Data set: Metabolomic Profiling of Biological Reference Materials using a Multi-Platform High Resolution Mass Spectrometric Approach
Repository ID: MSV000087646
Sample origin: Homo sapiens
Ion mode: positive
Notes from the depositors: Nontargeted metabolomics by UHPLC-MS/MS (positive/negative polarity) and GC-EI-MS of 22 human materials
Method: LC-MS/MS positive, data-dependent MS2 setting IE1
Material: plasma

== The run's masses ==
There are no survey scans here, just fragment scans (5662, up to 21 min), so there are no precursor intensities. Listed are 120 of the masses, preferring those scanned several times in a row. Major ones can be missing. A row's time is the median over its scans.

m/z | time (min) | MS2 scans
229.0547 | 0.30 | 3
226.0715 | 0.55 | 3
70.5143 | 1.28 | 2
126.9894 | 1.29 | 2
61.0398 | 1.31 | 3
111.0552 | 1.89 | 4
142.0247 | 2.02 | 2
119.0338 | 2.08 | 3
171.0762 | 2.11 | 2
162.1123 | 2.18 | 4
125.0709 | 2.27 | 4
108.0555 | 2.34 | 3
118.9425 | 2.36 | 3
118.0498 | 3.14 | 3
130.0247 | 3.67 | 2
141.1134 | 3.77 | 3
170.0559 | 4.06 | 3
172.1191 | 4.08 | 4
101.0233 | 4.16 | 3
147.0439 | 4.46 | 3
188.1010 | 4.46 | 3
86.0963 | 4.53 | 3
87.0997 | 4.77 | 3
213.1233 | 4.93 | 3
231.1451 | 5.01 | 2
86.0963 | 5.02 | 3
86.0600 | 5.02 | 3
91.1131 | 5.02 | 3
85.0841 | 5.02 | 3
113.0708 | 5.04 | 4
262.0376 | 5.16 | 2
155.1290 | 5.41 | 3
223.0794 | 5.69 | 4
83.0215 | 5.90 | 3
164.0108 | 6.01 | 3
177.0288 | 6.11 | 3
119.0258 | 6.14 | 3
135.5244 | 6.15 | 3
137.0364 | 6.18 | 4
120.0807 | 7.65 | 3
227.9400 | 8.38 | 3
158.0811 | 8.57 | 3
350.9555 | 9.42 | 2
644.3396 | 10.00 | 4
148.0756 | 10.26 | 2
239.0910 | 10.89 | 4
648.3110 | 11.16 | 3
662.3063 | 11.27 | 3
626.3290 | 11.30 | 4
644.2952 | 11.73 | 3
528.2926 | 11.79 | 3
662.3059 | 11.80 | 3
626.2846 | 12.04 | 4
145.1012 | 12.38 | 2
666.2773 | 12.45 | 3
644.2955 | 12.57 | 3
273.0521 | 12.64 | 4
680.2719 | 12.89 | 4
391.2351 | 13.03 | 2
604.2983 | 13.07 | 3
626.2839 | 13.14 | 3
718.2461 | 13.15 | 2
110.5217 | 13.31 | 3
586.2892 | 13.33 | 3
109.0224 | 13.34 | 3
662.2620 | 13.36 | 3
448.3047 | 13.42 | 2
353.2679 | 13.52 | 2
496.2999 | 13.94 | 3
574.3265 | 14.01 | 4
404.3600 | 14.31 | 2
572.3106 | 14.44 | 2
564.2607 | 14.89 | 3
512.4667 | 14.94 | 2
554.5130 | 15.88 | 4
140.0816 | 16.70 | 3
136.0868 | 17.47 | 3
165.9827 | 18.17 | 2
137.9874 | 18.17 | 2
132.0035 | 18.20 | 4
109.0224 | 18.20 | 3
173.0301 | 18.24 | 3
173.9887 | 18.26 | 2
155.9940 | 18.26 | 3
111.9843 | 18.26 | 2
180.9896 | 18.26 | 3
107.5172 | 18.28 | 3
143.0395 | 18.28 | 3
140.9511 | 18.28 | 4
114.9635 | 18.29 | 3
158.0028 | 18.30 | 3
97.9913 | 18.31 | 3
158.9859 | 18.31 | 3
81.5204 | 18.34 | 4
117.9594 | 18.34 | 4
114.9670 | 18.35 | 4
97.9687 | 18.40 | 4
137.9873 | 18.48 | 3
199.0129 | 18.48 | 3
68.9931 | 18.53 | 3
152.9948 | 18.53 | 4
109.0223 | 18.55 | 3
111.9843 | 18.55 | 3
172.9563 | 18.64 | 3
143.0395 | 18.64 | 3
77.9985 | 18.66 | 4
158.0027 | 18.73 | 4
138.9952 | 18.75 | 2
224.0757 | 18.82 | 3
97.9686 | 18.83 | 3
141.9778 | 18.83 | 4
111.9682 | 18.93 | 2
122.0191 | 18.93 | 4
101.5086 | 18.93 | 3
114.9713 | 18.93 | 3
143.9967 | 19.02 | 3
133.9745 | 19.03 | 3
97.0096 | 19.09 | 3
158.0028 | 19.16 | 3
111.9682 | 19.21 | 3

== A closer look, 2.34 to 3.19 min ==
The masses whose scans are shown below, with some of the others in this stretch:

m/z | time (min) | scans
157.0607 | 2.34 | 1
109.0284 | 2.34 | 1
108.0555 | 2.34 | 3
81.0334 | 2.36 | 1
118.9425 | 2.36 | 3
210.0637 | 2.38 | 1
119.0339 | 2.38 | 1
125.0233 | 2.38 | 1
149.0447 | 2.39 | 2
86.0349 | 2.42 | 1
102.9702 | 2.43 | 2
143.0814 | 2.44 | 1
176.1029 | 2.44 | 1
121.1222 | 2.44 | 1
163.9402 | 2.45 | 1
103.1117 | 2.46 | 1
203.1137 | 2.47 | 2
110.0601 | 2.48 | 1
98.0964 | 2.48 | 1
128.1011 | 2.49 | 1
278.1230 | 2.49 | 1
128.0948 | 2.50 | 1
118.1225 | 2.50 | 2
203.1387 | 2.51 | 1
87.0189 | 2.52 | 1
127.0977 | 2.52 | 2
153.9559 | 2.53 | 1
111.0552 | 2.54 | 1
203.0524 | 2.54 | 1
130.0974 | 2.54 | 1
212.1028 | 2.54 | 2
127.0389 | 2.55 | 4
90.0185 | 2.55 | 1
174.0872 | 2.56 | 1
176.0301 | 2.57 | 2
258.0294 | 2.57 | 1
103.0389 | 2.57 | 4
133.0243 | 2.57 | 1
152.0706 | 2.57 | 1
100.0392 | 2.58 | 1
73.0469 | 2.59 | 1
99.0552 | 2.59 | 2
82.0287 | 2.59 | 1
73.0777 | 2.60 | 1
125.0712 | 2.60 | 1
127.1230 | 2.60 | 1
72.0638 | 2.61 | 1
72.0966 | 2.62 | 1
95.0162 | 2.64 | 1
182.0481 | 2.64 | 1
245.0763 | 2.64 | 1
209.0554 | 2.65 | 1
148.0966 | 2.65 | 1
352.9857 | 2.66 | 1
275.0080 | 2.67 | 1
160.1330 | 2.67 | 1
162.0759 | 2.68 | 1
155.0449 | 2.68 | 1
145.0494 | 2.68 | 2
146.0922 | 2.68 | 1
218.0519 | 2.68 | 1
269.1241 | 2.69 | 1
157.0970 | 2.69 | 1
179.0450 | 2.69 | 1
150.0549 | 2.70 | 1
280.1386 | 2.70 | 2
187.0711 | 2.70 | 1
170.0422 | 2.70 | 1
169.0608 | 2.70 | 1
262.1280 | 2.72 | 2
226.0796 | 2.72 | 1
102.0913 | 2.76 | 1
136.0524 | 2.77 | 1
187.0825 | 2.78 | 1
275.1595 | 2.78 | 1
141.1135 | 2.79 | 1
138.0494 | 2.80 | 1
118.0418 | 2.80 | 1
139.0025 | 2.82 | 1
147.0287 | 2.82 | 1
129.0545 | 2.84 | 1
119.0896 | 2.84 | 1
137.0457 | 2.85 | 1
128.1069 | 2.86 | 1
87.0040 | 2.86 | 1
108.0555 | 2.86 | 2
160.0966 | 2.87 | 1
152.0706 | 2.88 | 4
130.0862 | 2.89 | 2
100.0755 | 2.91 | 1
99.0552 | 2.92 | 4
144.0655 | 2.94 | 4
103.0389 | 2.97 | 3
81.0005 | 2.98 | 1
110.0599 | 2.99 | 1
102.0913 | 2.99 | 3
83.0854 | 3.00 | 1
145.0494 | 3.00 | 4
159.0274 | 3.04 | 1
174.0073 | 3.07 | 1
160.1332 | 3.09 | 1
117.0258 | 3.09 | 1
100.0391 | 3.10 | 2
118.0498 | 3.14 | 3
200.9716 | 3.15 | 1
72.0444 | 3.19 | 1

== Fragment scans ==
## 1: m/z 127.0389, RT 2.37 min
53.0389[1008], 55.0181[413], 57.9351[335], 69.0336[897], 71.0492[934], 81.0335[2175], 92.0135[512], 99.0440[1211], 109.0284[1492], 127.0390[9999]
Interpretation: The ion is C6H7O3+.

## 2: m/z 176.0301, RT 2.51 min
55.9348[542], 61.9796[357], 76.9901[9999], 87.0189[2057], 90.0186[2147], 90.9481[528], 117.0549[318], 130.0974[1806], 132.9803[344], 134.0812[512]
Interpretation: Ion formula probably C4H6N3O5+. This scan alone may not settle the call. Much of the strong signal is not assigned to this ion.

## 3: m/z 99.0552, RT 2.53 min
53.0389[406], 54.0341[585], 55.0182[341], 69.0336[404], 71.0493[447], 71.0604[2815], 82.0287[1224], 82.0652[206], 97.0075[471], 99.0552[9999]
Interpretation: Assigned product ions: 82.0287 C4H4NO+, 71.0604 C3H7N2+, 54.0341 C3H4N+. The ion is C4H7N2O+.

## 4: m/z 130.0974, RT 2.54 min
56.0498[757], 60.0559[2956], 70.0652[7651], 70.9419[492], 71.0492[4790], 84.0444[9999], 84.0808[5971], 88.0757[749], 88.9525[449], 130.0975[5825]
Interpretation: Peaks explained: 84.0444 C4H6NO+, 70.0652 C4H8N+. The ion is C5H12N3O+.
Candidates for C5H11N3O [M+H]+, with the chance of each:
- 4-guanidinobutanal, N=C(N)NCCCC=O, p=24%
- 2-hydroxypyrrolidine-1-carboximidamide, N=C(N)N1CCCC1O, p=4%
- something else, p=72%

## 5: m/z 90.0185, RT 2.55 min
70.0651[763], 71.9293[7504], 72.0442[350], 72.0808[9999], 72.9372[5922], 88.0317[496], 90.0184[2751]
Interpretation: Ion formula probably C2H4NO3+. Much of the strong signal is not assigned to this ion.

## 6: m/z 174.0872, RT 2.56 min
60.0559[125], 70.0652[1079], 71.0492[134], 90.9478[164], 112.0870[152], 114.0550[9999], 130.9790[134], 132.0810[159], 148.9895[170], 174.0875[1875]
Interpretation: Fragments: 114.0550 C5H8NO2+, 70.0652 C4H8N+. The ion is C6H12N3O3+.
Candidates for C6H11N3O3 [M+H]+, with the chance of each:
- 2-oxoarginine, N=C(N)NCCCC(=O)C(=O)O, p=41%
- something else, p=59%

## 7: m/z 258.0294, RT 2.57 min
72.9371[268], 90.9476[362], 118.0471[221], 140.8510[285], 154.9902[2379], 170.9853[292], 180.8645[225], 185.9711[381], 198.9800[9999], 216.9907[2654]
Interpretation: Not annotated.

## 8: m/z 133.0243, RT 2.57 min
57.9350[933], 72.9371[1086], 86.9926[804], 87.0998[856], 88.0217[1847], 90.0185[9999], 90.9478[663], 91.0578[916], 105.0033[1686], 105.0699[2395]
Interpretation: Neutral losses: HNCO to 90.0185. Ion formula probably C3H5N2O4+.
Candidates for C3H4N2O4 [M+H]+, with the chance of each:
- Oxaluric acid, NC(=O)NC(=O)C(=O)O, p=24%
- something else, p=76%

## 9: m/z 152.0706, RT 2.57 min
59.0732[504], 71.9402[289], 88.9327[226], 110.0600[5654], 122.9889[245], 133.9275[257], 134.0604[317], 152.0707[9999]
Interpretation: The ion is C8H10NO2+.

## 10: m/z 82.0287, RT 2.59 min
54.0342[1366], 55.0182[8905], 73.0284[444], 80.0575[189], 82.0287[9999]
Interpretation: The ion is C4H4NO+.

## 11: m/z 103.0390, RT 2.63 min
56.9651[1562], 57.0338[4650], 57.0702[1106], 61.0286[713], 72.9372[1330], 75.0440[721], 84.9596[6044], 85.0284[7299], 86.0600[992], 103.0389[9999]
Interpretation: C4H7O3+; most likely C4H6O3 as [M+H]+. No structure assigned.
Candidates for C4H6O3 [M+H]+, with the chance of each:
- Acetoacetic acid, CC(=O)CC(=O)O, p=9%
- O=C1CC(O)CO1, p=6%
- 3,4-dihydroxybut-3-en-2-one, CC(=O)C(O)=CO, p=5%
- something else, p=80%

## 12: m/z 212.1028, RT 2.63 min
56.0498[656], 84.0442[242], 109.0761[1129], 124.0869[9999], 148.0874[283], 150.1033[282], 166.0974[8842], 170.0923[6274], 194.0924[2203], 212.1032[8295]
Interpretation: C9H13N3O3, [M+H]+: N-Acetyl-3-methylhistidine or an isomer (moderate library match). N(C(C)=O)C(Cc1cncn1C)C(=O)O

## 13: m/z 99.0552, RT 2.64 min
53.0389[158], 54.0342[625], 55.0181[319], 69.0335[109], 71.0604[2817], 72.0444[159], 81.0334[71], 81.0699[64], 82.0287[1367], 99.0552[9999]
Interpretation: Fragments: 82.0287 C4H4NO+, 72.0444 C3H6NO+, 71.0604 C3H7N2+, 55.0181 C3H3O+, 54.0342 C3H4N+. The ion is C4H7N2O+.

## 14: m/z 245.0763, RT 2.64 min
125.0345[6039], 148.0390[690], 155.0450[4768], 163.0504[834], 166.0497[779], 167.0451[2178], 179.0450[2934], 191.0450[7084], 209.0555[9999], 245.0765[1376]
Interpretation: Neutral losses: H4O2 (two waters) to 209.0555. [M+H]+, C9H12N2O6, OCC1OC(c2cnc(O)nc2O)C(O)C1O, Pseudouridine [level 2]

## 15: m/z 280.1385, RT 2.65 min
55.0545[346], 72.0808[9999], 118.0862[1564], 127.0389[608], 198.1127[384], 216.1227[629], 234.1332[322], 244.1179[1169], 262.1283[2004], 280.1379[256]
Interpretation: Fragments: 262.1283 C11H20NO6+, 72.0808 C4H10N+. C11H22NO7+; most likely C11H21NO7 as [M+H]+. No structure assigned.
Candidates for C11H21NO7 [M+H]+, with the chance of each:
- CC(C)C(N)C(=O)OCC(O)C(O)C(O)C(O)C=O, p=25%
- CC(C)C(N)C(=O)OCC1OC(O)C(O)C(O)C1O, p=14%
- CC(C)C(N)C(=O)OC(C=O)C(O)C(O)C(O)CO, p=5%
- CC(C)C(N)C(=O)OC1C(O)C(O)OC(CO)C1O, p=4%
- CC(C)C(N)C(=O)OC1C(O)OC(CO)C(O)C1O, p=4%
- something else, p=48%

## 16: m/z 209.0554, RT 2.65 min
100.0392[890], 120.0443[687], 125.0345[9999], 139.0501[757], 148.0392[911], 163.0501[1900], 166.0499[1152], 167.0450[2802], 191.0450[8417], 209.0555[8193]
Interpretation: Elutes with scan 14, and together they fit one molecule, C9H12N2O6, as [M+H]+ there and [M+H-2H2O]+ here. So this ion is probably C9H9N2O4+.

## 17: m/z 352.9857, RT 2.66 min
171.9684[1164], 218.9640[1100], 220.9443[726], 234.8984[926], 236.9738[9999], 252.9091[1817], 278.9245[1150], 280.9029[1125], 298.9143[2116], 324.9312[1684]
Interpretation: Reads as inorganic or metal-containing ion.

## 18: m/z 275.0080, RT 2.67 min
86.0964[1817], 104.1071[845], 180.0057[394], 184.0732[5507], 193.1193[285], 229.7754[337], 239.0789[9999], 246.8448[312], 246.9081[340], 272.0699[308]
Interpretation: Unknown.

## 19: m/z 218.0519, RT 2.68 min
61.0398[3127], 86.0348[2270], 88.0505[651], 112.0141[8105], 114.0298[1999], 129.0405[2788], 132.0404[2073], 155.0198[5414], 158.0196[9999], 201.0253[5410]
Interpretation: Neutral losses: NH3 to 201.0253.

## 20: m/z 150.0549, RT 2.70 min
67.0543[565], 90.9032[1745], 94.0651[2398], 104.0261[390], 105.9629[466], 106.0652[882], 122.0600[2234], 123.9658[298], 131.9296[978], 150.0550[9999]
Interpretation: Neutral losses: CO to 122.0600, CO2 to 106.0652. Fragment formulas: 122.0600 C7H8NO+, 106.0652 C7H8N+, 94.0651 C6H8N+. C8H8NO2+; most likely C8H7NO2 as [M+H]+. No structure assigned.

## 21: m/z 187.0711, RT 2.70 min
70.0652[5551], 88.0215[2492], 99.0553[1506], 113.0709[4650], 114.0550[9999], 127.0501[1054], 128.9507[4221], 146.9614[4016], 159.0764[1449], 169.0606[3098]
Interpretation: Neutral losses: H2O to 169.0606, CO to 159.0764, C2H4O2 to 127.0501, C2H2O3 to 113.0709. Assigned ions: 169.0606 C7H9N2O3+, 159.0764 C6H11N2O3+, 114.0550 C5H8NO2+, 113.0709 C5H9N2O+, 99.0553 C4H7N2O+, 70.0652 C4H8N+. C7H11N2O4+; most likely C7H10N2O4 as [M+H]+. No structure assigned.
Candidates for C7H10N2O4 [M+H]+, with the chance of each:
- aspartyl-alanyl-diketopiperazine, CC1NC(=O)C(CC(=O)O)NC1=O, p=17%
- something else, p=83%

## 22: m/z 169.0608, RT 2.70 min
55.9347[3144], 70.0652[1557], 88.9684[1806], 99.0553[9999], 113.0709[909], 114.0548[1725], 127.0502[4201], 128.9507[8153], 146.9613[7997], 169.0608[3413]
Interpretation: Comes out with scan 21, and together they fit one molecule, C7H10N2O4, as [M+H]+ there and [M+H-H2O]+ here. So this ion is probably C7H9N2O3+.

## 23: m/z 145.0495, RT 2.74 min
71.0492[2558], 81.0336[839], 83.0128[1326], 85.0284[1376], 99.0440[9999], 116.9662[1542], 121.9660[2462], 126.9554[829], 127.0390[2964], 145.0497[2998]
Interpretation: The ion is C6H9O4+.

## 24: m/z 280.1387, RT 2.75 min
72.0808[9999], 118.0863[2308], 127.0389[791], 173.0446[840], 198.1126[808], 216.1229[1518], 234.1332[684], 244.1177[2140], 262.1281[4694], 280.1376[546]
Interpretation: C11H22NO7+; most likely C11H21NO7 as [M+H]+. No structure assigned.
Candidates for C11H21NO7 [M+H]+, with the chance of each:
- CC(C)C(N)C(=O)OCC(O)C(O)C(O)C(O)C=O, p=25%
- CC(C)C(N)C(=O)OCC1OC(O)C(O)C(O)C1O, p=14%
- CC(C)C(N)C(=O)OC(C=O)C(O)C(O)C(O)CO, p=5%
- CC(C)C(N)C(=O)OC1C(O)C(O)OC(CO)C1O, p=4%
- CC(C)C(N)C(=O)OC1C(O)OC(CO)C(O)C1O, p=4%
- something else, p=48%

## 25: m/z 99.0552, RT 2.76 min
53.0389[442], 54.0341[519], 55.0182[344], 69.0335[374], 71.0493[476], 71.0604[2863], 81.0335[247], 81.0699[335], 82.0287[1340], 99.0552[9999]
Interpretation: The ion is C4H7N2O+.

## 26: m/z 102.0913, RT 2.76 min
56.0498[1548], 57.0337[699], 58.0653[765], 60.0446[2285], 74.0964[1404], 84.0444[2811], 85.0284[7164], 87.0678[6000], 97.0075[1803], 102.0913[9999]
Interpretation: Neutral losses: CO to 74.0964, C3H6 to 60.0446, C2H6O to 56.0498. The ion is C5H12NO+. May be an in-source fragment.

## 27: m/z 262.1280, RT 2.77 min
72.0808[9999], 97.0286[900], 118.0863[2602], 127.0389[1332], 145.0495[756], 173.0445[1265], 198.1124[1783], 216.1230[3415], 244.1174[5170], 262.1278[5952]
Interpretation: Elutes with scan 15, and the two masses fit one molecule, C11H21NO7, as [M+H]+ there and [M+H-H2O]+ here. That would make the ion C11H20NO6+.

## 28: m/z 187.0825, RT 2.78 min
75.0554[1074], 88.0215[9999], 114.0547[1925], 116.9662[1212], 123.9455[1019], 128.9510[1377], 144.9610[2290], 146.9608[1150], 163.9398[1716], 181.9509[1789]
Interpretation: The ion is C6H11N4O3+. This scan alone may not settle the call. Much of the strong signal is not assigned to this ion.

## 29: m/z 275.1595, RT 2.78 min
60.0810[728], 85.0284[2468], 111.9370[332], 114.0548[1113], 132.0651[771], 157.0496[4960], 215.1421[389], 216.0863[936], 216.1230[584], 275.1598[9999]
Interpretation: Neutral losses: C3H9N to 216.0863. C12H23N2O5+; most likely C12H22N2O5 as [M+H]+. No structure assigned. Class: Fatty Acyls.
Candidates for C12H22N2O5 [M+H]+, with the chance of each:
- CC(=O)NCCC(=O)OC(CC(=O)[O-])C[N+](C)(C)C (in silico), p=20%
- something else, p=80%

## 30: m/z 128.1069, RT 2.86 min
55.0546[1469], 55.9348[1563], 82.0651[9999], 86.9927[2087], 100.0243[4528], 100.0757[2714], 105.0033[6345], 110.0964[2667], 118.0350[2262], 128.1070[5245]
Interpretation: Neutral losses: H2O to 110.0964, C2H4 to 100.0757, C2H6O to 82.0651. The ion is C7H14NO+.

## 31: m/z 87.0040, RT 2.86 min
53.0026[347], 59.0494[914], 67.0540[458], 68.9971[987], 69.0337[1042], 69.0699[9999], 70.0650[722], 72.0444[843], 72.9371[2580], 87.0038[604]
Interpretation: No confident match or formula.

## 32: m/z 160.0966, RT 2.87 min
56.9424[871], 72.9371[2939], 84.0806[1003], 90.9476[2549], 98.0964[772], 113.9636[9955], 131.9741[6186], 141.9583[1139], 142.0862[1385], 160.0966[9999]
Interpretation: Neutral losses: H2O to 142.0862. The ion is C7H14NO3+. This scan alone may not settle the call. Much of the strong signal is not assigned to this ion.

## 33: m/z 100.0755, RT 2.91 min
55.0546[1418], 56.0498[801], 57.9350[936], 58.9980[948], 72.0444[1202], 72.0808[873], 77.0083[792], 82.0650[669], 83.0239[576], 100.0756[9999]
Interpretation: Neutral losses: H2O to 82.0650, CO to 72.0808, C2H4 to 72.0444, CH3NO to 55.0546. The ion is C5H10NO+.

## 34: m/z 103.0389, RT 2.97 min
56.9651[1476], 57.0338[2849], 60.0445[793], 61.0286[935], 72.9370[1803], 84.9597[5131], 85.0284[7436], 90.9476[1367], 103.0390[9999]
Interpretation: C4H7O3+; most likely C4H6O3 as [M+H]+. No structure assigned.
Candidates for C4H6O3 [M+H]+, with the chance of each:
- Acetoacetic acid, CC(=O)CC(=O)O, p=9%
- O=C1CC(O)CO1, p=6%
- 3,4-dihydroxybut-3-en-2-one, CC(=O)C(O)=CO, p=5%
- something else, p=80%

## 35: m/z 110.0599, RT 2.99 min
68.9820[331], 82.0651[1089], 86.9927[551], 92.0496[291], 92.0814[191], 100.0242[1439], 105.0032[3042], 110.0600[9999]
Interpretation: Neutral losses: CO to 82.0651. Assigned ions: 92.0496 C6H6N+, 82.0651 C5H8N+. The ion is C6H8NO+.

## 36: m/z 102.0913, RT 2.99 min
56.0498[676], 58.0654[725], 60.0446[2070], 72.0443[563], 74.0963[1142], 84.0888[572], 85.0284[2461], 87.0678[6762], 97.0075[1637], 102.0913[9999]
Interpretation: The ion is C5H12NO+.

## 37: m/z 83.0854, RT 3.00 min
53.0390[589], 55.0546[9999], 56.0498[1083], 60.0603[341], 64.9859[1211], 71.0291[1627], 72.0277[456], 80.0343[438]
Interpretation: Assigned product ions: 55.0546 C4H7+, 53.0390 C4H5+. The ion is C6H11+.
Candidates for C6H12O [M+H-H2O]+, with the chance of each:
- 3-Hexen-1-ol, CCC=CCCO, p=20%
- 1-hexen-3-ol, C=CC(O)CCC, p=8%
- Cyclohexanol, OC1CCCCC1, p=6%
- something else, p=66%

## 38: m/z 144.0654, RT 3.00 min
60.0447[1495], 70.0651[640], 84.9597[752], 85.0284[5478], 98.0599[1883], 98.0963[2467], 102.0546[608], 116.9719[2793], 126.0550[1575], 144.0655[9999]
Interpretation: The ion is C6H10NO3+.

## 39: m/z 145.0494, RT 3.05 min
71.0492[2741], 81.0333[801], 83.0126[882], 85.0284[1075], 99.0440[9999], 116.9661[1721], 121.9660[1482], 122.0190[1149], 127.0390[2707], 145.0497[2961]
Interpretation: Assigned product ions: 99.0440 C5H7O2+, 71.0492 C4H7O+. The ion is C6H9O4+.

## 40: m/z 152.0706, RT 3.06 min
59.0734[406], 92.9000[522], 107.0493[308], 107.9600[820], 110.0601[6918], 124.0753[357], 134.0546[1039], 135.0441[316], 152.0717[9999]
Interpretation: The ion is C8H10NO2+.

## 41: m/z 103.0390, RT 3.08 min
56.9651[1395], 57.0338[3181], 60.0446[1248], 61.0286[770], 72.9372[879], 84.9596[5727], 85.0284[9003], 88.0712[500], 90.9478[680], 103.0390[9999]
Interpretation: C4H7O3+; most likely C4H6O3 as [M+H]+. No structure assigned.
Candidates for C4H6O3 [M+H]+, with the chance of each:
- Acetoacetic acid, CC(=O)CC(=O)O, p=9%
- O=C1CC(O)CO1, p=6%
- 3,4-dihydroxybut-3-en-2-one, CC(=O)C(O)=CO, p=5%
- something else, p=80%

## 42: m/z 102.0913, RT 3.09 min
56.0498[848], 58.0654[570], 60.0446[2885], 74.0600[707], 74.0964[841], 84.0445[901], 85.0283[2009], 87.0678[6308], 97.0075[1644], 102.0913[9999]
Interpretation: The ion is C5H12NO+.

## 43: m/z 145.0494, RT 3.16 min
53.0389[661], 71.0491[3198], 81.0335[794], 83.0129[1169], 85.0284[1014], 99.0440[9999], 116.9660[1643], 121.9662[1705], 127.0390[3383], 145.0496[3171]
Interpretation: The ion is C6H9O4+.

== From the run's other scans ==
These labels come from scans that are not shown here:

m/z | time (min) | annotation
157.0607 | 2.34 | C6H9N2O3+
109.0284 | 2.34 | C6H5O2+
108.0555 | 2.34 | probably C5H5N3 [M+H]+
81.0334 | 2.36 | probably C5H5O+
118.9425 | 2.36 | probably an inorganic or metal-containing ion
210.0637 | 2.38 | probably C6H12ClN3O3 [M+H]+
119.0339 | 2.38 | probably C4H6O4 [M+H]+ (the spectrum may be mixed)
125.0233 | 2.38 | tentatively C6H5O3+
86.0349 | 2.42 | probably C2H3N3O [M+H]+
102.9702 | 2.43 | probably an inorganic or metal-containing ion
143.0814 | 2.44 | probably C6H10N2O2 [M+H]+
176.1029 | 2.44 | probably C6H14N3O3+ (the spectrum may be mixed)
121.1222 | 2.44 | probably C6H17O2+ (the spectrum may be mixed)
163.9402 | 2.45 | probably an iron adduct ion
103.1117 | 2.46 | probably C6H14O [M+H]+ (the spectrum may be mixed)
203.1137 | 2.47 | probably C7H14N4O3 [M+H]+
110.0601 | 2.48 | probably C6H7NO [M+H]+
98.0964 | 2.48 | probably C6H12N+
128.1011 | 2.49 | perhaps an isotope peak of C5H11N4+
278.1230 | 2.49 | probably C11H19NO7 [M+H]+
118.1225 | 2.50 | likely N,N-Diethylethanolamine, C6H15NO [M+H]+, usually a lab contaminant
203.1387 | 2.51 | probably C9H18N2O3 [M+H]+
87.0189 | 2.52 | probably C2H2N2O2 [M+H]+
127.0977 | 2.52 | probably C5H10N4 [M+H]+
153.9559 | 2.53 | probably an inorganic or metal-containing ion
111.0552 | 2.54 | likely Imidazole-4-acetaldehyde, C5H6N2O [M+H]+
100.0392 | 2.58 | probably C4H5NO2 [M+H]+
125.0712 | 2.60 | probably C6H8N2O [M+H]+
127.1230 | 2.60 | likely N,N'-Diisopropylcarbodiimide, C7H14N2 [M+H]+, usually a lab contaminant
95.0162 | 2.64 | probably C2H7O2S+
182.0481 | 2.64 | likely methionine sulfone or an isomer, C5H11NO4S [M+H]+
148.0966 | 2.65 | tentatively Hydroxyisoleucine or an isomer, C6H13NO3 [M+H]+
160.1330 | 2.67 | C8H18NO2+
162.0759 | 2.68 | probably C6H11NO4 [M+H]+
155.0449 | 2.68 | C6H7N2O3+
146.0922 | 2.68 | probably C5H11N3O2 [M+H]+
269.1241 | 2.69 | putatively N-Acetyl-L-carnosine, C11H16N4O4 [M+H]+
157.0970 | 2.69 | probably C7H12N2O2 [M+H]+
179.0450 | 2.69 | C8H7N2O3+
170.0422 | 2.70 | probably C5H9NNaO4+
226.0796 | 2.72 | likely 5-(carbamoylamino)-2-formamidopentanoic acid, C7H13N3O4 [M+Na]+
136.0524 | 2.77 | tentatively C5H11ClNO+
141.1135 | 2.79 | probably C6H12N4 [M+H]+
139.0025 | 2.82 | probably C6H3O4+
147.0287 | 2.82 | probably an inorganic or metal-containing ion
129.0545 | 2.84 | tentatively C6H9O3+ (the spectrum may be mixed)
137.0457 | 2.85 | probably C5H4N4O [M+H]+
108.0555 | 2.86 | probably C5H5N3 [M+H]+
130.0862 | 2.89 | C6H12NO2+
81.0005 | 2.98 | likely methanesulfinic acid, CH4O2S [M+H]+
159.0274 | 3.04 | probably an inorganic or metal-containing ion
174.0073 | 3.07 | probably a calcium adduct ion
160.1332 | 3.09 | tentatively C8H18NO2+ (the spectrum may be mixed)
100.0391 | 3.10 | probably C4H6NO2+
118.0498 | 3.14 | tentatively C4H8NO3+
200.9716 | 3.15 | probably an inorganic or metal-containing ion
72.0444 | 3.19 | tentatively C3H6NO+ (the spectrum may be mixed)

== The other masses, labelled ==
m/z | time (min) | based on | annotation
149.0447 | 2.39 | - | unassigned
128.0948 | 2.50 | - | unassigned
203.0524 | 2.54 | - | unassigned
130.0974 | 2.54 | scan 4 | C5H12N3O+
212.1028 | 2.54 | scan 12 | tentatively N-Acetyl-3-methylhistidine or an isomer, C9H13N3O3 [M+H]+
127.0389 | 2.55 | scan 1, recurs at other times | C6H7O3+ (perhaps background, or a peak's tail)
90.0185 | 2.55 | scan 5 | tentatively C2H4NO3+ (the spectrum may be mixed)
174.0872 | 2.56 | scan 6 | C6H12N3O3+
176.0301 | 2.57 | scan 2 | tentatively C4H6N3O5+ (the spectrum may be mixed)
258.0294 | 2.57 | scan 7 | unassigned
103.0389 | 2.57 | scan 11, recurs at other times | probably C4H6O3 [M+H]+ (perhaps background, or a peak's tail)
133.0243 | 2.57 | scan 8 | tentatively C3H5N2O4+
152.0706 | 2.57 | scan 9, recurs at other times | C8H10NO2+ (perhaps background, or a peak's tail)
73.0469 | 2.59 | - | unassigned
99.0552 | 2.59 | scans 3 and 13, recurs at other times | C4H7N2O+ (perhaps background, or a peak's tail)
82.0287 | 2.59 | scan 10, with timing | probably [M+H-H2O]+ of the molecule that gives 100.0392 (C4H5NO2)
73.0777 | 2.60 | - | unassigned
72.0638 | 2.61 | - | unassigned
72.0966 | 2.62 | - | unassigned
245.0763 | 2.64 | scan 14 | putatively Pseudouridine, C9H12N2O6 [M+H]+
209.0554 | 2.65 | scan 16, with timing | probably [M+H-2H2O]+ of the molecule that gives 245.0763 (putatively Pseudouridine)
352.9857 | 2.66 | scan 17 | probably an inorganic or metal-containing ion
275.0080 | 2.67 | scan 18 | unassigned
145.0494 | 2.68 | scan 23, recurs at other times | C6H9O4+ (perhaps background, or a peak's tail)
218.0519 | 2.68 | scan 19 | unassigned
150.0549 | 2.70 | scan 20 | probably C8H7NO2 [M+H]+
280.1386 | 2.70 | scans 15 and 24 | probably C11H21NO7 [M+H]+
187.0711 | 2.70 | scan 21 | probably C7H10N2O4 [M+H]+
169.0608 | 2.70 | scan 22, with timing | probably [M+H-H2O]+ of the molecule that gives 187.0711 (C7H10N2O4)
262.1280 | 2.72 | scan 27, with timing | probably [M+H-H2O]+ of the molecule that gives 280.1386 (C11H21NO7)
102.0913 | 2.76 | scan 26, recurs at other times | C5H12NO+ (perhaps background, or a peak's tail)
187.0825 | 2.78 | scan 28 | probably C6H11N4O3+ (the spectrum may be mixed)
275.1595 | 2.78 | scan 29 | probably C12H22N2O5 [M+H]+
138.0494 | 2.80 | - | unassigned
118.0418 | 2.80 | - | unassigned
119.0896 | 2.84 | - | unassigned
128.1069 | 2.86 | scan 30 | probably C7H14NO+
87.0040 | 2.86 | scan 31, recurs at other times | unassigned (perhaps background, or a peak's tail)
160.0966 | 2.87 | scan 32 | probably C7H14NO3+ (the spectrum may be mixed)
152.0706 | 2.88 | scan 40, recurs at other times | C8H10NO2+ (perhaps background, or a peak's tail)
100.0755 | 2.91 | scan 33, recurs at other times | probably C5H10NO+ (perhaps background, or a peak's tail)
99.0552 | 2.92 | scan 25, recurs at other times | C4H7N2O+ (perhaps background, or a peak's tail)
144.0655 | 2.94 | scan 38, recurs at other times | C6H10NO3+ (perhaps background, or a peak's tail)
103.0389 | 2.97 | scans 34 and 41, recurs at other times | probably C4H6O3 [M+H]+ (perhaps background, or a peak's tail)
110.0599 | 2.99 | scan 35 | probably C6H8NO+
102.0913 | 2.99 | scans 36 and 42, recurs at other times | C5H12NO+ (perhaps background, or a peak's tail)
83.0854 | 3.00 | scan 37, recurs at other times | C6H11+ (perhaps background, or a peak's tail)
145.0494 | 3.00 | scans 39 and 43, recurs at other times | C6H9O4+ (perhaps background, or a peak's tail)
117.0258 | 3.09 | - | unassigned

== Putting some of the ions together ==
- At 2.58 min, 2 masses probably come from one molecule, C4H5NO2: 100.0392 [M+H]+ and 82.0287 [M+H-H2O]+.
- At 2.64 min, 2 masses probably come from one molecule, putatively Pseudouridine (C9H12N2O6): 245.0763 [M+H]+ and 209.0554 [M+H-2H2O]+.
- At 2.70 min, 2 masses probably come from one molecule, C11H21NO7: 280.1386 [M+H]+ and 262.1280 [M+H-H2O]+.
- At 2.70 min, 2 masses probably come from one molecule, C7H10N2O4: 187.0711 [M+H]+ and 169.0608 [M+H-H2O]+.